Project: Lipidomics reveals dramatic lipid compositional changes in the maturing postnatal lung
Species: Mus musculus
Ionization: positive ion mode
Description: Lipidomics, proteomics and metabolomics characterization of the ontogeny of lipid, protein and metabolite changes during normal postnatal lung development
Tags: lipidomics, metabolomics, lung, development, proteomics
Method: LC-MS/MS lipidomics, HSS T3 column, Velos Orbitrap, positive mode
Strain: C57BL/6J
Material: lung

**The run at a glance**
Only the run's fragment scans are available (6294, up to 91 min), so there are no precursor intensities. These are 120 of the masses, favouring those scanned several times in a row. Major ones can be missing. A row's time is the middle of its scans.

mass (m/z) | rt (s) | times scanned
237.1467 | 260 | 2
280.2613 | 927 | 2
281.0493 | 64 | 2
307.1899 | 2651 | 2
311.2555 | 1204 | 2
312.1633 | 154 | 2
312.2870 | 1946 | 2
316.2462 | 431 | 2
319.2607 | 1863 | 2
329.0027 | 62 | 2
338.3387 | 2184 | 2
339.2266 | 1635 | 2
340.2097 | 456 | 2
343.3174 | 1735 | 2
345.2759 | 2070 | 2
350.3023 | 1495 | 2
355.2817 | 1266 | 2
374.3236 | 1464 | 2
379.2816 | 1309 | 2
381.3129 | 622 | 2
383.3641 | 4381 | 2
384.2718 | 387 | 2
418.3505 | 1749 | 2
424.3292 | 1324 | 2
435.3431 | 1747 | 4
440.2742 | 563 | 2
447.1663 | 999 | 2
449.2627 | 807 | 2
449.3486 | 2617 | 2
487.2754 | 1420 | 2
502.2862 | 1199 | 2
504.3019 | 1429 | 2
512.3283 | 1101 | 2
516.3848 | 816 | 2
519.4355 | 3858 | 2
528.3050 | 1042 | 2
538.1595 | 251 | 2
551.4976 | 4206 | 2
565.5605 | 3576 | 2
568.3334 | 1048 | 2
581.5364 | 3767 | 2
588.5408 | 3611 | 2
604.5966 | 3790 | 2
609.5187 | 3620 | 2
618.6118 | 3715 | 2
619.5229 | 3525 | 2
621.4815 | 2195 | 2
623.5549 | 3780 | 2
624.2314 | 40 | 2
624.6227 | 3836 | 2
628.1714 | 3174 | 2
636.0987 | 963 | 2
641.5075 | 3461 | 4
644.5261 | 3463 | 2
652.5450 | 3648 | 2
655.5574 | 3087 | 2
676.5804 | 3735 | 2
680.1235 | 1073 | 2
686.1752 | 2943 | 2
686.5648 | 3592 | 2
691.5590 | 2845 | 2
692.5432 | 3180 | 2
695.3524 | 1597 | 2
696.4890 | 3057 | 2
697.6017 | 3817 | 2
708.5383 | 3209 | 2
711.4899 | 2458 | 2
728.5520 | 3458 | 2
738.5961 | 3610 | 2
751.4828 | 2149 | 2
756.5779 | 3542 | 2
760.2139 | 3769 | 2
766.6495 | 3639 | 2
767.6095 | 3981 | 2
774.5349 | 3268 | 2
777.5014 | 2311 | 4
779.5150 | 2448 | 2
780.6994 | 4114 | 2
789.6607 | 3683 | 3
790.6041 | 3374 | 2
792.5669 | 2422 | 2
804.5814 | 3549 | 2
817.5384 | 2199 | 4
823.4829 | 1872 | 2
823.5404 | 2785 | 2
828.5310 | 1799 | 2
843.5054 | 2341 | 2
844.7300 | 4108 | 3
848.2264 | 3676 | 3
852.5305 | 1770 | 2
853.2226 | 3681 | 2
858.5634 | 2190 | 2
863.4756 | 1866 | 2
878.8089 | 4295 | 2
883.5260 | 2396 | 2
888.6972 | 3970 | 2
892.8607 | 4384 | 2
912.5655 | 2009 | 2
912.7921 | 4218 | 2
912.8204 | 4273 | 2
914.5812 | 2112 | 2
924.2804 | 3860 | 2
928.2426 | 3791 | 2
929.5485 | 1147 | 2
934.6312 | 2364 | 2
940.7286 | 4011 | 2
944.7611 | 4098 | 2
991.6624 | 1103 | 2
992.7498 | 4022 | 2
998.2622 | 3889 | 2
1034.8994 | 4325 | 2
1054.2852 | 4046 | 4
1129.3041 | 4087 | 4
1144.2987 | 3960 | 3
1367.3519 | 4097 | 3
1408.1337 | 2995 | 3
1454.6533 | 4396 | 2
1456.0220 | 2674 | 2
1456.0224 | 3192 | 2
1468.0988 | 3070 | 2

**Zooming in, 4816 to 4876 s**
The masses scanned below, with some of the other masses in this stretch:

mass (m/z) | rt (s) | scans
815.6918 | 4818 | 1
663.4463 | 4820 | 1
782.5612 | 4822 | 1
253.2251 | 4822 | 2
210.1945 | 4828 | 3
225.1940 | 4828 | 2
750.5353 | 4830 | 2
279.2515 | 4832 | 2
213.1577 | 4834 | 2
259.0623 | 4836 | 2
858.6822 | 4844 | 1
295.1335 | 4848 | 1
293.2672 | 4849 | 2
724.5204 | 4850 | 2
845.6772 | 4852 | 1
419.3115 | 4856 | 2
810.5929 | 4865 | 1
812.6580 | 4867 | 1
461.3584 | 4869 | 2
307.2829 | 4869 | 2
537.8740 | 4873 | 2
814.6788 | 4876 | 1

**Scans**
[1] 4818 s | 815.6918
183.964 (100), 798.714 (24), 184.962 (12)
Ion formula probably C47H96N2O6P+. Some main peaks are unassigned, so the spectrum may be mixed.

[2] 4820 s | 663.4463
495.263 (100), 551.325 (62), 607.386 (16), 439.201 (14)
Likely Tris(2,4-di-tert-butylphenyl)phosphate, CC(C)(C)c1ccc(OP(=O)(Oc2ccc(C(C)(C)C)cc2C(C)(C)C)Oc2ccc(C(C)(C)C)cc2C(C)(C)C)c(C(C)(C)C)c1 or a close isomer (C42H63O4P, [M+H]+). Class: Organic phosphoric acids and derivatives.
Candidates for C42H63O4P [M+H]+, with the chance of each: Tris(2,4-di-tert-butylphenyl)phosphate, CC(C)(C)c1ccc(OP(=O)(Oc2ccc(C(C)(C)C)cc2C(C)(C)C)Oc2ccc(C(C)(C)C)cc2C(C)(C)C)c(C(C)(C)C)c1, p=40%; tris(3,5-ditert-butylphenyl) phosphate, CC(C)(C)c1cc(OP(=O)(Oc2cc(C(C)(C)C)cc(C(C)(C)C)c2)Oc2cc(C(C)(C)C)cc(C(C)(C)C)c2)cc(C(C)(C)C)c1, p=4%; none of these, p=56%
Peak assignments: 607.386: C38H56O4P+ (C4H8 lost); 551.325: C34H48O4P+ (C8H16 lost); 495.263: C30H40O4P+ (C12H24 lost); 439.201: C26H32O4P+

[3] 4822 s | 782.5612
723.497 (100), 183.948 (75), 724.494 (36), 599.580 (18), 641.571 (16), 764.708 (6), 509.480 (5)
Ion formula probably C44H81NO8P+. A better scan would help confirm this.

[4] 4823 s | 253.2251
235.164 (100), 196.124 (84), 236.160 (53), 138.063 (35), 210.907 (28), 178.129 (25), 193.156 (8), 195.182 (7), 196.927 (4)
The ion is C15H29N2O+. A better scan would help confirm this. Some main peaks are unassigned, so the spectrum may be mixed.

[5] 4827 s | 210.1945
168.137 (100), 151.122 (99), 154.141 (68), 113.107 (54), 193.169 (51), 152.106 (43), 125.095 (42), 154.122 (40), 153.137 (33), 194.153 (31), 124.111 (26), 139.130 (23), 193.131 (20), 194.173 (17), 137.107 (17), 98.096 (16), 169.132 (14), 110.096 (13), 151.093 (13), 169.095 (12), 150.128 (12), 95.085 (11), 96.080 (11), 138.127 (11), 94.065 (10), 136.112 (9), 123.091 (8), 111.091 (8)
The ion is C12H24N3+. A better scan would help confirm this.

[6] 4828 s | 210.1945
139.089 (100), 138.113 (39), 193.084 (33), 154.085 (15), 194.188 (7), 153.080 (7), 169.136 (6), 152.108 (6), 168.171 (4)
The ion is C12H24N3+. A better scan would help confirm this. Some main peaks are unassigned, so the spectrum may be mixed.

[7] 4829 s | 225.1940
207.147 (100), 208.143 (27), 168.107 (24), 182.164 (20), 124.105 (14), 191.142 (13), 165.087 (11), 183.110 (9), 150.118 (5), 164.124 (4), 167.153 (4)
The ion is C13H25N2O+. A better scan would help confirm this. Some main peaks are unassigned, so the spectrum may be mixed.

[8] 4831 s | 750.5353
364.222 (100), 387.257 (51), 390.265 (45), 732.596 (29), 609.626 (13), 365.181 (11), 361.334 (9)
The ion is C43H77NO7P+. Class: Glycerophospholipids. A better scan would help confirm this.
Peak assignments: 364.222: C17H35NO5P+

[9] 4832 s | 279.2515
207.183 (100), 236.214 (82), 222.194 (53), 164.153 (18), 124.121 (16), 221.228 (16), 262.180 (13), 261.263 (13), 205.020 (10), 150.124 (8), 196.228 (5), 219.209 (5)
Ion formula probably C16H31N4+. A better scan would help confirm this.

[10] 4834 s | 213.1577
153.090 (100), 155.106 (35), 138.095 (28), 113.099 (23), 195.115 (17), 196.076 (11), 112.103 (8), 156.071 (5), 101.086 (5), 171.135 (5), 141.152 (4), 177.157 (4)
C11H21N2O2+; most likely C11H20N2O2 as [M+H]+. No structure assigned.
Peak assignments: 155.106: C9H15O2+ (C2H6N2 lost); 153.090: C9H13O2+ (C2H8N2 lost)

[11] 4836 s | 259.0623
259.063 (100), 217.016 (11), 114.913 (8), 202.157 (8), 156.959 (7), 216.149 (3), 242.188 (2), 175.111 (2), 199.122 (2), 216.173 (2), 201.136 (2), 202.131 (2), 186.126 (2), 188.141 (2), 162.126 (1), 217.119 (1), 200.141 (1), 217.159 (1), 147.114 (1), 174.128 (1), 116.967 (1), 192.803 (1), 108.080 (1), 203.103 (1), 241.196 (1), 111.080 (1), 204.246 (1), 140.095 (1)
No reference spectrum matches. No confident formula. Losses from the precursor: C3H6 to 217.016. Fragments with one fitting formula: 111.080 C7H11O+.

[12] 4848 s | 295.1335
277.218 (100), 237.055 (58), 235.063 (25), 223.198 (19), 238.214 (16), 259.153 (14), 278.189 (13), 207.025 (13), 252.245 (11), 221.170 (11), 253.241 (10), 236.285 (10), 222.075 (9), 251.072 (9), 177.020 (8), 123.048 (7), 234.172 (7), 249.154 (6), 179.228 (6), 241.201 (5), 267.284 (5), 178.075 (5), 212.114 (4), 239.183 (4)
Likely siloxane background ion. A better scan would help confirm this.

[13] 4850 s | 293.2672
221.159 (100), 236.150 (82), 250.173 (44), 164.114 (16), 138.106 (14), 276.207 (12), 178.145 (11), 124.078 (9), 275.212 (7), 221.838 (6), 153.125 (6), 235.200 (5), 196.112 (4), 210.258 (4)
The ion is C17H33N4+. A better scan would help confirm this. Some main peaks are unassigned, so the spectrum may be mixed.

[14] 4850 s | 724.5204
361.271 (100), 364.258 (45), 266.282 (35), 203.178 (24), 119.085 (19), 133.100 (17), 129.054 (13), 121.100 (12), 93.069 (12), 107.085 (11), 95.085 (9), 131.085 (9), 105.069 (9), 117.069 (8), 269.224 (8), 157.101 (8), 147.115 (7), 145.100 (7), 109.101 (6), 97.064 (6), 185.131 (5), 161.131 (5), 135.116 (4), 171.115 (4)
The ion is C41H75NO7P+. Class: Glycerophospholipids.
Peak assignments: 364.258: C18H39NO4P+; 361.271: C23H37O3+; 269.224: C20H29+; 266.282: C18H36N+; 203.178: C15H23+; 185.131: C14H17+; 171.115: C13H15+; 161.131: C12H17+; 157.101: C12H13+; 147.115: C11H15+; 145.100: C11H13+; 135.116: C10H15+; 133.100: C10H13+; 131.085: C10H11+; 129.054: C6H9O3+; 121.100: C9H13+; 119.085: C9H11+; 117.069: C9H9+; 109.101: C8H13+; 107.085: C8H11+; 105.069: C8H9+; 97.064: C6H9O+; 95.085: C7H11+; 93.069: C7H9+

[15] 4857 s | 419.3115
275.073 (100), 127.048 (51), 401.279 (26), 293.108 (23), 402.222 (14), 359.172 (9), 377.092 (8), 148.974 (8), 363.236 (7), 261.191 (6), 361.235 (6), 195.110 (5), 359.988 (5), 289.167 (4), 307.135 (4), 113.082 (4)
Ion formula probably C26H43O4+. A better scan would help confirm this. Some main peaks are unassigned, so the spectrum may be mixed.

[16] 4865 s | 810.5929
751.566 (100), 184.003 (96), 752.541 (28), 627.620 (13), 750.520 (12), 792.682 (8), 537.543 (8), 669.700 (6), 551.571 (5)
Ion formula probably C46H85NO8P+.

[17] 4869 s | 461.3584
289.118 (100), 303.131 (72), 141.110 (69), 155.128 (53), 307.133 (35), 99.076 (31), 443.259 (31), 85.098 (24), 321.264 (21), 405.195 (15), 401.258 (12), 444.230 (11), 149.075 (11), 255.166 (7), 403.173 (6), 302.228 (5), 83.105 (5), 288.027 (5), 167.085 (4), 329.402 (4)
Ion formula probably C29H49O4+. A better scan would help confirm this. Some main peaks are unassigned, so the spectrum may be mixed.

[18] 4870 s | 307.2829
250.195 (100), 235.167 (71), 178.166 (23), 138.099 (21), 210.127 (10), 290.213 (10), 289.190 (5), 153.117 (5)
The ion is C18H35N4+. A better scan would help confirm this. Some main peaks are unassigned, so the spectrum may be mixed.

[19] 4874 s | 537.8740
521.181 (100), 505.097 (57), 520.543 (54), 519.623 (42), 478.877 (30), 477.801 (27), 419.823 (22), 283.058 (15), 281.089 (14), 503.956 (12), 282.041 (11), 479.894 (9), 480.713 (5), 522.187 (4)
Likely inorganic or metal-containing ion. A better scan would help confirm this.

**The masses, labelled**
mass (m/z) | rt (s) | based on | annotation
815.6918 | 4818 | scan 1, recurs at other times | tentatively C47H96N2O6P+ (the spectrum may be mixed) (perhaps background, or a peak's tail)
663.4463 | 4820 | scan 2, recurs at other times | likely Tris(2,4-di-tert-butylphenyl)phosphate or an isomer, C42H63O4P [M+H]+, usually a lab contaminant (perhaps background, or a peak's tail)
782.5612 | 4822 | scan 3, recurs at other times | tentatively C44H81NO8P+ (perhaps background, or a peak's tail)
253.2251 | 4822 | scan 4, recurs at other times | probably C15H29N2O+ (the spectrum may be mixed) (perhaps background, or a peak's tail)
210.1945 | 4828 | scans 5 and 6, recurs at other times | probably C12H24N3+ (perhaps background, or a peak's tail)
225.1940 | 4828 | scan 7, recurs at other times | probably C13H25N2O+ (the spectrum may be mixed) (perhaps background, or a peak's tail)
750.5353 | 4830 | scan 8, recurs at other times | probably C43H77NO7P+ (perhaps background, or a peak's tail)
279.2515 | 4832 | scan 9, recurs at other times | tentatively C16H31N4+ (perhaps background, or a peak's tail)
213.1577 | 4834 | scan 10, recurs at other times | probably C11H20N2O2 [M+H]+ (perhaps background, or a peak's tail)
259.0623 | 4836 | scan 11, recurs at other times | unknown (perhaps background, or a peak's tail)
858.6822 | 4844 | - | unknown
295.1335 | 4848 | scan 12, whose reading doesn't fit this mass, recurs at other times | unknown (perhaps background, or a peak's tail)
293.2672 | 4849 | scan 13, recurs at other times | probably C17H33N4+ (the spectrum may be mixed) (perhaps background, or a peak's tail)
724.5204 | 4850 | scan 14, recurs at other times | C41H75NO7P+ (perhaps background, or a peak's tail)
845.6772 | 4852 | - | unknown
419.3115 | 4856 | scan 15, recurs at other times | tentatively C26H43O4+ (the spectrum may be mixed) (perhaps background, or a peak's tail)
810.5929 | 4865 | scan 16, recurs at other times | tentatively C46H85NO8P+ (perhaps background, or a peak's tail)
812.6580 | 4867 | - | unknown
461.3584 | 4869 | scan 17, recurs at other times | tentatively C29H49O4+ (the spectrum may be mixed) (perhaps background, or a peak's tail)
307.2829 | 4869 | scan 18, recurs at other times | probably C18H35N4+ (the spectrum may be mixed) (perhaps background, or a peak's tail)
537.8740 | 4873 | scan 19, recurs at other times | probably an inorganic or metal-containing ion (perhaps background, or a peak's tail)
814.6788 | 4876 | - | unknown